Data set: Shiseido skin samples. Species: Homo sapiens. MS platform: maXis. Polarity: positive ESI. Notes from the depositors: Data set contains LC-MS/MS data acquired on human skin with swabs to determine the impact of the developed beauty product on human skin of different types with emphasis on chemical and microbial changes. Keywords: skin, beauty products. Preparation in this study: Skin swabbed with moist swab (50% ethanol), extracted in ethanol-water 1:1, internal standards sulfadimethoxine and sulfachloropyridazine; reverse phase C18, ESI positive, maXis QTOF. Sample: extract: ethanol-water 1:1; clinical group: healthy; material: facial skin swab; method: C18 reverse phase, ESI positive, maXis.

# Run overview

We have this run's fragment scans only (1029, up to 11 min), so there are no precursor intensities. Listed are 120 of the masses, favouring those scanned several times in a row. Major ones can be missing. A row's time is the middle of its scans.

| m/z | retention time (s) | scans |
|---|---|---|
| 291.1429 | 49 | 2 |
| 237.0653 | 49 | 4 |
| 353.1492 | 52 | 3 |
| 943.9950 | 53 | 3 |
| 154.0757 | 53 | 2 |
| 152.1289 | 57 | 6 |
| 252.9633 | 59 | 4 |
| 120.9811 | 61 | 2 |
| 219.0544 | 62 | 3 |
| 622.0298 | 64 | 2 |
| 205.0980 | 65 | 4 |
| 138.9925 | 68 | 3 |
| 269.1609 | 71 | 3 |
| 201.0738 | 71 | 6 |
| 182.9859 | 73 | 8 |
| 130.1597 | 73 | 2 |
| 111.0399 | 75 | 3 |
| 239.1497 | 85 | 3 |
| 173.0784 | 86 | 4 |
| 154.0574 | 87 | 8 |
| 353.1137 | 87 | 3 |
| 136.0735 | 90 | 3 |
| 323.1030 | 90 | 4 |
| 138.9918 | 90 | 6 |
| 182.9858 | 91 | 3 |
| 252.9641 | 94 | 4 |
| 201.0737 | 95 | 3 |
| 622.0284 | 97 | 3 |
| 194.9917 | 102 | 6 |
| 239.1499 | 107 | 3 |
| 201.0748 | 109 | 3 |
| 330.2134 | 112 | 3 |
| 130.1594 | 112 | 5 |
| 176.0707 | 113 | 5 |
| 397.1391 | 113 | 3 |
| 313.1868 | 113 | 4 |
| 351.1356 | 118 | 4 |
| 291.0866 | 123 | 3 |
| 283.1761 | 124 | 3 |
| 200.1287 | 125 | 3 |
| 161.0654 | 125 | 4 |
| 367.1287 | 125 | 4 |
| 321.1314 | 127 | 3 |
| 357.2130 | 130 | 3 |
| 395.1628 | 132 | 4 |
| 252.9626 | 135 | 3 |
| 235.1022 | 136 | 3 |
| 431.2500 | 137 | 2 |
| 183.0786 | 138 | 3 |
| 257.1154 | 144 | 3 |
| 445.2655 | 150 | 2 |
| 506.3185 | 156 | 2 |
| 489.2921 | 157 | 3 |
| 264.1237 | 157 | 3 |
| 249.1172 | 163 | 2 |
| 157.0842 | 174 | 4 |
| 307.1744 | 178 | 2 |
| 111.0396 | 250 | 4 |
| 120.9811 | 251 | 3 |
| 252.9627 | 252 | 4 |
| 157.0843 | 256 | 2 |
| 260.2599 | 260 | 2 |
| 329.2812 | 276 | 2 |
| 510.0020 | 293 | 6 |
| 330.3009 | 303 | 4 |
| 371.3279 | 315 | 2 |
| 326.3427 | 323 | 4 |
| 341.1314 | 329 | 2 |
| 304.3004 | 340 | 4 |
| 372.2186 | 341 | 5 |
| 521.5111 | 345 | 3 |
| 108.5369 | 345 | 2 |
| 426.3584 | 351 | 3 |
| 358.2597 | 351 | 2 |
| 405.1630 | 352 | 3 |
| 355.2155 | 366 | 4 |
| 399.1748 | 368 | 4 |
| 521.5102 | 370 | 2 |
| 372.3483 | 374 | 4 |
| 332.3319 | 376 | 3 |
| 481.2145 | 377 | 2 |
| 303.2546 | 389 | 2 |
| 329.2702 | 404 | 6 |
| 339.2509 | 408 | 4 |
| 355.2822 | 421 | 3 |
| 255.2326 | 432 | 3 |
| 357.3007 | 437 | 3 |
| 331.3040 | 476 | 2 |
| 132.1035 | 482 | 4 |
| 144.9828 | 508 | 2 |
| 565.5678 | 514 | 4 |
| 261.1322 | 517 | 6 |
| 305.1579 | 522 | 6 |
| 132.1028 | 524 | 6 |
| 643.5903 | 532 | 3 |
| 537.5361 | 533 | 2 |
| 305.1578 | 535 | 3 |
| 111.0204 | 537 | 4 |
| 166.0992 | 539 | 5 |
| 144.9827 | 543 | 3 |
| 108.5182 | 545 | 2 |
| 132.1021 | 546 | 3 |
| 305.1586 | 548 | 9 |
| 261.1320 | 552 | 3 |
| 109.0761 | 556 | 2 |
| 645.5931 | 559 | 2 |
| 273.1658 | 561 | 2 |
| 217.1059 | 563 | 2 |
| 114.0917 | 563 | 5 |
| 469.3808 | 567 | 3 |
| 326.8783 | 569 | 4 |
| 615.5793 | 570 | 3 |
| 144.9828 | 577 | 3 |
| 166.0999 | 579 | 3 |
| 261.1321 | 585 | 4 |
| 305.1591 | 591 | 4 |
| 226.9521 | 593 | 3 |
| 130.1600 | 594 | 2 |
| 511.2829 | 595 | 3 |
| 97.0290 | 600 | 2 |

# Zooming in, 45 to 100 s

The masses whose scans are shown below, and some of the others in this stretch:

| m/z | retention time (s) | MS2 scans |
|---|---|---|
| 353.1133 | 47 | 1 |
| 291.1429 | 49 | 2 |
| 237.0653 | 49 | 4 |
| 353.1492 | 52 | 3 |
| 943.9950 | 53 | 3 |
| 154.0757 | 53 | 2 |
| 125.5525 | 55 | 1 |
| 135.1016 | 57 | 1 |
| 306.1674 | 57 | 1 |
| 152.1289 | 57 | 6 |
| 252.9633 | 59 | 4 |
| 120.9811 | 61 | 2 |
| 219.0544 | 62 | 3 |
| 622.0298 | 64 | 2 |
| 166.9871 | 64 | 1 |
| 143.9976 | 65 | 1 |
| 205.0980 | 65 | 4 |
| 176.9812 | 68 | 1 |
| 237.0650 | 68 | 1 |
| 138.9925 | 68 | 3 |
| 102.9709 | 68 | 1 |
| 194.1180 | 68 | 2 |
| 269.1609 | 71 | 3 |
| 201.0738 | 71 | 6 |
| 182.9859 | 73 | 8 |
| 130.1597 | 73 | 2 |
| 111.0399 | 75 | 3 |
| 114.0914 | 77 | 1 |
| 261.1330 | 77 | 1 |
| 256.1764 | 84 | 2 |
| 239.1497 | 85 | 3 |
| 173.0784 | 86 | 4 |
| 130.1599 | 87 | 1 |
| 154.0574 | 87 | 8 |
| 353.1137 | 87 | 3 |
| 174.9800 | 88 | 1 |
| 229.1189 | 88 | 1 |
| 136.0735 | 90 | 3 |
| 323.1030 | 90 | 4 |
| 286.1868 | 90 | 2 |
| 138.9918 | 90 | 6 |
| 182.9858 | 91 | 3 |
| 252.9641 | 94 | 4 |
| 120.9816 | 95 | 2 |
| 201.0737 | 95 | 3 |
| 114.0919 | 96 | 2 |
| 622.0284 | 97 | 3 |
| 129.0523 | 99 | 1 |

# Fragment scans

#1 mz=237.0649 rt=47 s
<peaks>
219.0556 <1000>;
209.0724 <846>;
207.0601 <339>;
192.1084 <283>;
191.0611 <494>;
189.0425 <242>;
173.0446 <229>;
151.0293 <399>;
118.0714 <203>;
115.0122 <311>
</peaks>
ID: Neutral losses: H2O to 219.0556, CH2O2 to 191.0611. Formula candidates: C6H13N4O4S+ 0.65. If right, neutral C6H12N4O4S, [M+H]+. If C6H13N4O4S+: fragments: 219.0556 C6H11N4O3S+, 209.0724 C5H13N4O3S+, 191.0611 C5H11N4O2S+, 189.0425 C5H9N4O2S+, 115.0122 C3H3N2O3+. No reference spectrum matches.

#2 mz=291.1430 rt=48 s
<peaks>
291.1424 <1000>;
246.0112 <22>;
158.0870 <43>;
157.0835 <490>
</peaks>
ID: Tentative composition C11H24NaO7+. This ion alone may not settle the call.
Peak assignments: m/z 157.0835 C6H14NaO3+; m/z 291.1424 precursor

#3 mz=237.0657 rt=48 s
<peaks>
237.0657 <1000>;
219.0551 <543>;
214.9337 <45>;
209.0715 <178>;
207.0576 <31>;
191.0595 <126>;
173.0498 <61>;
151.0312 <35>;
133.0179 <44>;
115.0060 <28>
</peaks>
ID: C14H9N2O2+; most likely C14H8N2O2 as [M+H]+. No structure assigned. A better scan would help confirm this.
Ranked candidates for C14H8N2O2 [M+H]+: O=c1[nH]c2cc3c4c(cccc4c2[nH]c1=O)C=C3 0.22; O=c1ccc2nc(O)cc3c4ccccc4n1c23 0.09; O=c1cccc(C#CC#Cc2cccc(=O)[nH]2)[nH]1 0.07; something else 0.62
Peak assignments: m/z 191.0595 C13H7N2+ (CH2O2 lost); m/z 207.0576 C13H7N2O+ (CH2O lost); m/z 209.0715 C13H9N2O+ (CO lost); m/z 237.0657 precursor

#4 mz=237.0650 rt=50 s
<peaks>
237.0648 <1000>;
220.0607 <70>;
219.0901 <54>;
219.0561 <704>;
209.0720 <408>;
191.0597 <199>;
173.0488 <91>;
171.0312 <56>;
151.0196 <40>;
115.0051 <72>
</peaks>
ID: Likely metal adduct ion.

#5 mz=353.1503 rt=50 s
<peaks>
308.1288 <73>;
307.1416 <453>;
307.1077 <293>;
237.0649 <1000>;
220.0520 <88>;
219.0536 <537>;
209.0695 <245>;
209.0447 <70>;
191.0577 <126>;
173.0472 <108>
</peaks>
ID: Tentative composition C20H21N2O4+.
Peak assignments: m/z 209.0695 C13H9N2O+; m/z 237.0649 C14H9N2O2+; m/z 307.1077 C18H15N2O3+ (C2H6O lost); m/z 307.1416 C19H19N2O2+ (CH2O2 lost); m/z 308.1288 C19H18NO3+ (CH3NO lost)

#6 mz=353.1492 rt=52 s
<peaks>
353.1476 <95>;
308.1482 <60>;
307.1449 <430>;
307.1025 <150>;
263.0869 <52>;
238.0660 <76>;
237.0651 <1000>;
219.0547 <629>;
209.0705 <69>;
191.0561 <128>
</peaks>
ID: Tentative composition C20H21N2O4+.
Peak assignments: m/z 209.0705 C13H9N2O+; m/z 237.0651 C14H9N2O2+; m/z 307.1449 C19H19N2O2+ (CH2O2 lost); m/z 353.1476 precursor

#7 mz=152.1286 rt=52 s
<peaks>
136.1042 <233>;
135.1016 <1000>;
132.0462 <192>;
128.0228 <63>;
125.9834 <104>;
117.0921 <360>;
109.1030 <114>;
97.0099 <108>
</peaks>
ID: C6H18NO3+; most likely C6H14O3 as [M+NH4]+. No structure assigned. A better scan would help confirm this.
Ranked candidates for C6H14O3 [M+NH4]+: 1,1'-oxydi-2-propanol, CC(O)COCC(C)O 0.12; 2-(2-Ethoxyethoxy)ethanol, CCOCCOCCO 0.09; something else 0.79
Peak assignments: m/z 117.0921 C6H13O2+ (H2O + NH3 lost); m/z 135.1016 C6H15O3+ (NH3 lost)

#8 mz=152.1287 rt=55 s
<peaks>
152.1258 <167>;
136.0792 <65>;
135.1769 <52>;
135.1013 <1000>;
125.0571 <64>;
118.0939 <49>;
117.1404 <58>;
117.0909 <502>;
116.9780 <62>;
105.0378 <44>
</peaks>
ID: C6H18NO3+; most likely C6H14O3 as [M+NH4]+. No structure assigned.
Ranked candidates for C6H14O3 [M+NH4]+: 1,1'-oxydi-2-propanol, CC(O)COCC(C)O 0.17; poly(propylene glycol) macromolecule, CC(O)COC(C)CO 0.12; 3-(3-hydroxypropoxy)propan-1-ol, OCCCOCCCO 0.07; something else 0.64
Peak assignments: m/z 117.0909 C6H13O2+ (H2O + NH3 lost); m/z 135.1013 C6H15O3+ (NH3 lost)

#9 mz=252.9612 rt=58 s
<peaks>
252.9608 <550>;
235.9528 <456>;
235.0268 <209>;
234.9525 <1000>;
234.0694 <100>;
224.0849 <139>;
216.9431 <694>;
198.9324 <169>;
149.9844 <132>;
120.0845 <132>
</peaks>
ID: Likely inorganic or metal-containing ion. A better scan would help confirm this.

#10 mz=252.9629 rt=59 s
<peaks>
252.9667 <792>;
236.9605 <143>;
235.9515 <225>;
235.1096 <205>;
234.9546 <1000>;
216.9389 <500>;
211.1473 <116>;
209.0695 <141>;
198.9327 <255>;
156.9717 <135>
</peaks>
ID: Likely inorganic or metal-containing ion.

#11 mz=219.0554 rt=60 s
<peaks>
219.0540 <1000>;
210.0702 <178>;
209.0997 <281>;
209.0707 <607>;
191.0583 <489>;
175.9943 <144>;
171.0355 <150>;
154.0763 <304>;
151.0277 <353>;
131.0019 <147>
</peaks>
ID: Tentative composition C14H7N2O+. This ion alone may not settle the call.

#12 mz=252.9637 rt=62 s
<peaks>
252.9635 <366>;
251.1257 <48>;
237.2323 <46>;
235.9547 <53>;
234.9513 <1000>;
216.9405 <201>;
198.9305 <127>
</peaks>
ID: Likely inorganic or metal-containing ion.

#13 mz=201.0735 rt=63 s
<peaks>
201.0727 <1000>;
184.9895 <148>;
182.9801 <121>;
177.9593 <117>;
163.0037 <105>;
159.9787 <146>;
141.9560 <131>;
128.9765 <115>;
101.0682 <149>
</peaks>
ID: Likely inorganic or metal-containing ion. A better scan would help confirm this.

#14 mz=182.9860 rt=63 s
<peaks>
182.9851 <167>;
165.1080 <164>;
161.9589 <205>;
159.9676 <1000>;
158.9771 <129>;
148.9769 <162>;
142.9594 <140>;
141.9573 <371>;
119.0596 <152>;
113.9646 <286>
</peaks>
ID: Likely inorganic or metal-containing ion.

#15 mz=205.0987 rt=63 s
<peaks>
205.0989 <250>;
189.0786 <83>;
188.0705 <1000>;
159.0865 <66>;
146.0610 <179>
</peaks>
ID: [M+H]+ of C11H12N2O2, probably Tryptophan, NC(Cc1c[nH]c2ccccc12)C(=O)O. Likely class: Indoles and derivatives.
Ranked candidates for C11H12N2O2 [M+H]+: Tryptophan, NC(Cc1c[nH]c2ccccc12)C(=O)O 0.81; something else 0.19
Peak assignments: m/z 146.0610 C9H8NO+ (C2H5NO lost); m/z 188.0705 C11H10NO2+ (NH3 lost); m/z 205.0989 precursor

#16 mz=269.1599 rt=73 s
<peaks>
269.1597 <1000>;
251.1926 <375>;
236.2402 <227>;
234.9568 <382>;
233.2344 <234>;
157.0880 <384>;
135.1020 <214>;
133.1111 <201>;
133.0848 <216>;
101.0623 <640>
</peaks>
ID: Tentative composition C11H25O7+. A better scan would help confirm this. Much of the strong signal is not assigned to this ion.

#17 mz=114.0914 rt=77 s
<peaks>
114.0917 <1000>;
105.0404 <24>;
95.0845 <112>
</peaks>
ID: Tentative composition C6H12NO+. A better scan would help confirm this.

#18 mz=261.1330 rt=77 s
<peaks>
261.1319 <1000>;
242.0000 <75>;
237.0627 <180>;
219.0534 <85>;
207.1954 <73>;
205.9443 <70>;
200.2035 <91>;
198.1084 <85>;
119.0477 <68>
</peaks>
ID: Tentative composition C10H22NaO6+. This ion alone may not settle the call.

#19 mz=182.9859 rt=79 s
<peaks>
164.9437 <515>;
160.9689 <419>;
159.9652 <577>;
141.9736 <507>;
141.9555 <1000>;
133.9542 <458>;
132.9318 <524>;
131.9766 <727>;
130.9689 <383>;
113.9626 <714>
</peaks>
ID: Tentative composition C9H4NaOS+. A better scan would help confirm this. Much of the strong signal is not assigned to this ion.

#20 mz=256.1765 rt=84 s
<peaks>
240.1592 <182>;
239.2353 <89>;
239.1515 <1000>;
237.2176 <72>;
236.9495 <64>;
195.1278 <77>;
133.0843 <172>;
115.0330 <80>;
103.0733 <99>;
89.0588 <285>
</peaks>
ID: [M+NH4]+ of C10H22O6, probably pentaethylene glycol, OCCOCCOCCOCCOCCO. A better scan would help confirm this.
Ranked candidates for C10H22O6 [M+NH4]+: pentaethylene glycol, OCCOCCOCCOCCOCCO 0.82; something else 0.18
Peak assignments: m/z 89.0588 C4H9O2+ (piece *CCOCCO); m/z 133.0843 C6H13O3+ (piece *CCOCCOCCO); m/z 239.1515 C10H23O6+ (NH3 lost)

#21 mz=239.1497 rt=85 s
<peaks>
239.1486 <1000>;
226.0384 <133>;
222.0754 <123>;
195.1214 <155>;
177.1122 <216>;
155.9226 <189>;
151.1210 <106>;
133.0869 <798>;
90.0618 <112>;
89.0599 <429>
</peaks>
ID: Comes out with scan 20, and together they fit one molecule, C10H22O6, as [M+NH4]+ there and [M+H]+ here. [M+H]+ of C10H22O6, probably pentaethylene glycol, OCCOCCOCCOCCOCCO. Likely class: Organooxygen compounds. A better scan would help confirm this.
Ranked candidates for C10H22O6 [M+H]+: pentaethylene glycol, OCCOCCOCCOCCOCCO 0.74; something else 0.26
Peak assignments: m/z 89.0599 C4H9O2+ (piece *CCOCCO); m/z 133.0869 C6H13O3+ (piece *CCOCCOCCO); m/z 177.1122 C8H17O4+ (piece *CCOCCOCCOCCO); m/z 195.1214 C8H19O5+ (C2H4O lost); m/z 239.1486 precursor

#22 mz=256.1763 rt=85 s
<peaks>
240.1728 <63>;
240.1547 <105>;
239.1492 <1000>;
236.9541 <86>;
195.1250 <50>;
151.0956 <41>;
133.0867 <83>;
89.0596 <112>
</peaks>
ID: [M+NH4]+ of C10H22O6, probably pentaethylene glycol, OCCOCCOCCOCCOCCO. A better scan would help confirm this.
Ranked candidates for C10H22O6 [M+NH4]+: pentaethylene glycol, OCCOCCOCCOCCOCCO 0.82; something else 0.18
Peak assignments: m/z 89.0596 C4H9O2+ (piece *CCOCCO); m/z 133.0867 C6H13O3+ (piece *CCOCCOCCO); m/z 151.0956 C6H15O4+ (piece *OCCOCCOCCO); m/z 195.1250 C8H19O5+ (piece *OCCOCCOCCOCCO); m/z 239.1492 C10H23O6+ (NH3 lost)

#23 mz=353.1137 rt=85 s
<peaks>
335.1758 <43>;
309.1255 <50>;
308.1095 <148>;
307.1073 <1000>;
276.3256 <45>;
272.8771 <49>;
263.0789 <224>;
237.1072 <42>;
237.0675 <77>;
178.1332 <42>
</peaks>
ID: Tentative composition C19H17N2O5+. A better scan would help confirm this.
Peak assignments: m/z 237.0675 C14H9N2O2+; m/z 307.1073 C18H15N2O3+ (CH2O2 lost); m/z 309.1255 C18H17N2O3+ (CO2 lost)

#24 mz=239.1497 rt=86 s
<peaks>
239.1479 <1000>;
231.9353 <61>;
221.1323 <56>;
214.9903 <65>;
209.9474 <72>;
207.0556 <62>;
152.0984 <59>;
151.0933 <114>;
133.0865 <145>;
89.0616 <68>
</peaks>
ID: Comes out with scan 20, and together they fit one molecule, C10H22O6, as [M+NH4]+ there and [M+H]+ here. That would make the ion C10H23O6+.

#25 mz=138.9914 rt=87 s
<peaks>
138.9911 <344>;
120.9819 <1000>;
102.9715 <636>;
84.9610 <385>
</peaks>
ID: Reads as calcium adduct ion (CaCH7O5+).

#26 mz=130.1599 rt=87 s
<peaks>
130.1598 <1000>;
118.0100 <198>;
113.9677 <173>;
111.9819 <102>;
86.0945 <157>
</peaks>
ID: Tentative composition C8H20N+.

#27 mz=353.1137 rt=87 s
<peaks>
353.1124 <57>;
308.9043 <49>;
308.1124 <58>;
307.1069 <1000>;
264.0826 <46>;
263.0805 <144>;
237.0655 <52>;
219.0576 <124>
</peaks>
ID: Tentative composition C19H17N2O5+. A better scan would help confirm this.
Peak assignments: m/z 237.0655 C14H9N2O2+; m/z 263.0805 C16H11N2O2+ (C3H6O3 lost); m/z 307.1069 C18H15N2O3+ (CH2O2 lost); m/z 353.1124 precursor

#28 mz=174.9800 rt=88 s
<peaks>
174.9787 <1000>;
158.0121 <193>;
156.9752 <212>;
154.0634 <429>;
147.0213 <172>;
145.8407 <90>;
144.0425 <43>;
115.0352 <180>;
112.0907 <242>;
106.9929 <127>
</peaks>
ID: Likely inorganic or metal-containing ion. A better scan would help confirm this.

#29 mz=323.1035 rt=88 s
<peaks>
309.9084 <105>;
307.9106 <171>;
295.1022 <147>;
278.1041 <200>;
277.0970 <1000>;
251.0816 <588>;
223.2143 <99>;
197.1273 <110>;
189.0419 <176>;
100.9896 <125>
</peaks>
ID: Tentative composition C18H15N2O4+. A better scan would help confirm this.
Peak assignments: m/z 251.0816 C15H11N2O2+ (C3H4O2 lost); m/z 277.0970 C17H13N2O2+ (CH2O2 lost)

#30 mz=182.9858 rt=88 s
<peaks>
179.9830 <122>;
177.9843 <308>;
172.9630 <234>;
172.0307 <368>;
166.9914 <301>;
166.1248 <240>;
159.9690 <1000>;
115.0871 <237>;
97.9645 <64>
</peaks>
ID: Tentative composition C9H4NaOS+. A better scan would help confirm this.

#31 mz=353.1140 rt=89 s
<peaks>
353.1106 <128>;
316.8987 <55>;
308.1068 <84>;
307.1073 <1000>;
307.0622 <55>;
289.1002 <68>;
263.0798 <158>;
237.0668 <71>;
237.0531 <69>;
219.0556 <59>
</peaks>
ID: Tentative composition C19H17N2O5+. A better scan would help confirm this.
Peak assignments: m/z 237.0668 C14H9N2O2+; m/z 263.0798 C16H11N2O2+ (C3H6O3 lost); m/z 289.1002 C18H13N2O2+ (CH2O2 + H2O lost); m/z 307.0622 C18H11O5+ (CH6N2 lost); m/z 307.1073 C18H15N2O3+ (CH2O2 lost); m/z 353.1106 precursor

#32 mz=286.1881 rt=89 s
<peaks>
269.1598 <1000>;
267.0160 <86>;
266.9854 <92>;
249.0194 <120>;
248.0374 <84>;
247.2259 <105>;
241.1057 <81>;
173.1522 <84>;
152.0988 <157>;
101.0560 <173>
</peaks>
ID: C11H28NO7+; most likely C11H24O7 as [M+NH4]+. No structure assigned. A better scan would help confirm this.
Ranked candidates for C11H24O7 [M+NH4]+: 1,3-bis[2-(2-hydroxyethoxy)ethoxy]propan-2-ol, OCCOCCOCC(O)COCCOCCO 0.22; OCCOCC(CO)(COCCO)COCCO 0.08; COCC(O)COCC(O)COCC(O)COC 0.04; COCC(CO)(CO)COCC(CO)(CO)CO 0.03; OCCOCCOCCOCC(CO)(CO)CO 0.03; something else 0.60
Peak assignments: m/z 173.1522 C10H21O2+; m/z 269.1598 C11H25O7+ (NH3 lost)

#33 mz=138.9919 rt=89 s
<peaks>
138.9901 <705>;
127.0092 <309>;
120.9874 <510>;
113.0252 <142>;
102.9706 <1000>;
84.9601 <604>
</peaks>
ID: Likely inorganic or metal-containing ion. A better scan would help confirm this.

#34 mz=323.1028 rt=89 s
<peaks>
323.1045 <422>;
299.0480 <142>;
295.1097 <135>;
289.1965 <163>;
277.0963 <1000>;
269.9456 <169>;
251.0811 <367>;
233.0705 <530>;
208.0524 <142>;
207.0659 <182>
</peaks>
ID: Tentative composition C18H15N2O4+.
Peak assignments: m/z 207.0659 C11H11O4+; m/z 233.0705 C15H9N2O+ (C3H6O3 lost); m/z 251.0811 C15H11N2O2+ (C3H4O2 lost); m/z 277.0963 C17H13N2O2+ (CH2O2 lost); m/z 295.1097 C17H15N2O3+ (CO lost); m/z 323.1045 precursor

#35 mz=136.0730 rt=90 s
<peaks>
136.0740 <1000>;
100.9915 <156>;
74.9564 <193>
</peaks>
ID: Tentative composition C6H11NNaO+. This ion alone may not settle the call.

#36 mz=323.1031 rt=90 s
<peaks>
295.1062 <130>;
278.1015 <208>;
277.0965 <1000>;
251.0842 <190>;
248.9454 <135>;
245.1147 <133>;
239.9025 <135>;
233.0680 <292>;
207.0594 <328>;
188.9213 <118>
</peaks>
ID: Tentative composition C18H15N2O4+. A better scan would help confirm this.
Peak assignments: m/z 251.0842 C15H11N2O2+ (C3H4O2 lost); m/z 277.0965 C17H13N2O2+ (CH2O2 lost); m/z 295.1062 C17H15N2O3+ (CO lost)

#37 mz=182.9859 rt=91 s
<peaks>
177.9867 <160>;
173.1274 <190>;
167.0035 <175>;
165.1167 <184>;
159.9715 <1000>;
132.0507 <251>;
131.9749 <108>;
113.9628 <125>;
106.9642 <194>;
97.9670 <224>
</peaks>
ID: Likely inorganic or metal-containing ion.

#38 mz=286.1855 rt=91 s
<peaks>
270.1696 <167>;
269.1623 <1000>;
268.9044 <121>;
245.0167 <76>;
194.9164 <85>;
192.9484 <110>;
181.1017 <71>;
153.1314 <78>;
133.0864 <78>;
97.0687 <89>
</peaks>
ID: C11H28NO7+; most likely C11H24O7 as [M+NH4]+. No structure assigned. A better scan would help confirm this.
Ranked candidates for C11H24O7 [M+NH4]+: 1,3-bis[2-(2-hydroxyethoxy)ethoxy]propan-2-ol, OCCOCCOCC(O)COCCOCCO 0.24; OCCOCC(CO)(COCCO)COCCO 0.09; COCC(O)COCC(O)COCC(O)COC 0.04; COCC(CO)(CO)COCC(CO)(CO)CO 0.04; OCCOCCOCCOCC(CO)(CO)CO 0.03; something else 0.56
Peak assignments: m/z 133.0864 C6H13O3+; m/z 269.1623 C11H25O7+ (NH3 lost)

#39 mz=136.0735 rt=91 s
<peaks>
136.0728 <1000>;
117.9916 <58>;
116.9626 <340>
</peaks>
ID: Tentative composition C6H11NNaO+. This ion alone may not settle the call.

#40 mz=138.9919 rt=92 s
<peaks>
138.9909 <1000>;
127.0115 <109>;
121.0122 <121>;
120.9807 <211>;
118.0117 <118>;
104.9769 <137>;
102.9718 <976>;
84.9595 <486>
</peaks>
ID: Reads as calcium adduct ion (CaCH7O5+).

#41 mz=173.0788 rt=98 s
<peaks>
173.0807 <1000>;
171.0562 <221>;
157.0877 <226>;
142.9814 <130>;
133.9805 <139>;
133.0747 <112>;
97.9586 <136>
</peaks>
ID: Tentative composition C6H14NaO4+. This ion alone may not settle the call.

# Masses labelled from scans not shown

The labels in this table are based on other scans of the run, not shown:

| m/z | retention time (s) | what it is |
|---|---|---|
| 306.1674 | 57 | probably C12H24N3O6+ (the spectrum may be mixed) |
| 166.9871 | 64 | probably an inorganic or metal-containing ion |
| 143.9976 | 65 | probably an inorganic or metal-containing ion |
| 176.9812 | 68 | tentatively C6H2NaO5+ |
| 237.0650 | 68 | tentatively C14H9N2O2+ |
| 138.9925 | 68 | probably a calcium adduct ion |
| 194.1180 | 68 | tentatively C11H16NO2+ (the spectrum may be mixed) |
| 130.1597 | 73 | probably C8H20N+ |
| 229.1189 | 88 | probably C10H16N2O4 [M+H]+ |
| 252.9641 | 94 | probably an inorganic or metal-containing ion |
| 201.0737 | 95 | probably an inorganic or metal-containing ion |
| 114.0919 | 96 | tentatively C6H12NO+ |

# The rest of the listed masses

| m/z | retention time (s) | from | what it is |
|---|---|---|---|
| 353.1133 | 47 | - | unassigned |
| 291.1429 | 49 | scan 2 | tentatively C11H24NaO7+ |
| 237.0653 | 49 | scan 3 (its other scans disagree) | probably C14H8N2O2 [M+H]+ |
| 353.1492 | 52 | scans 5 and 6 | tentatively C20H21N2O4+ |
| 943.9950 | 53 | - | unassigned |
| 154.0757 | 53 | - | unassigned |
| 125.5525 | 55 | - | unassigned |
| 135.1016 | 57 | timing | probably [M+H]+ of the molecule that gives 152.1289 (C6H14O3) |
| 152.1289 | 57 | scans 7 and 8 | probably C6H14O3 [M+NH4]+ |
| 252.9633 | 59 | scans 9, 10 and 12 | probably an inorganic or metal-containing ion |
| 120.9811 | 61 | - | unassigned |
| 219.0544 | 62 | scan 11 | tentatively C14H7N2O+ |
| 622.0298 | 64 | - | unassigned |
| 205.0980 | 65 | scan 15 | likely Tryptophan, C11H12N2O2 [M+H]+ |
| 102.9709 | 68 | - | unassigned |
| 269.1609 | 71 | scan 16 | tentatively C11H25O7+ (the spectrum may be mixed) |
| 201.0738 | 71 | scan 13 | probably an inorganic or metal-containing ion |
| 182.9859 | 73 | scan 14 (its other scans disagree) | probably an inorganic or metal-containing ion |
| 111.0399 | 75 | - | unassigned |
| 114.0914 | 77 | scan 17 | tentatively C6H12NO+ |
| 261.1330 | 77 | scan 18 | tentatively C10H22NaO6+ |
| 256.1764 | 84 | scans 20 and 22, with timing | probably [M+NH4]+ of the molecule that gives 239.1497 (likely pentaethylene glycol), usually a lab contaminant |
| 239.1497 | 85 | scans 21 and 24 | likely pentaethylene glycol, C10H22O6 [M+H]+, usually a lab contaminant |
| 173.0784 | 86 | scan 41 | tentatively C6H14NaO4+ |
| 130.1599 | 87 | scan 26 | tentatively C8H20N+ |
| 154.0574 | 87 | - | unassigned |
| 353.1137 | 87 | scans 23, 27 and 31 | tentatively C19H17N2O5+ |
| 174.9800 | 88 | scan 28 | probably an inorganic or metal-containing ion |
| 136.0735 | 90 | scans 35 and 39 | tentatively C6H11NNaO+ |
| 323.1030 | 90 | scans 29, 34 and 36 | tentatively C18H15N2O4+ |
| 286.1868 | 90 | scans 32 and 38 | probably C11H24O7 [M+NH4]+ |
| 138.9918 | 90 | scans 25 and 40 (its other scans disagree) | probably a calcium adduct ion |
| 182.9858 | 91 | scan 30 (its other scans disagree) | tentatively C9H4NaOS+ |
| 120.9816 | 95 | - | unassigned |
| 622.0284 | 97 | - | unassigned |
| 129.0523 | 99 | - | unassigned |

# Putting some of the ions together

- At 57 s, 2 masses probably come from one molecule, C6H14O3: 152.1289 [M+NH4]+ and 135.1016 [M+H]+.
- At 85 s, 2 masses probably come from one molecule, likely pentaethylene glycol (C10H22O6), usually a lab contaminant: 239.1497 [M+H]+ and 256.1764 [M+NH4]+.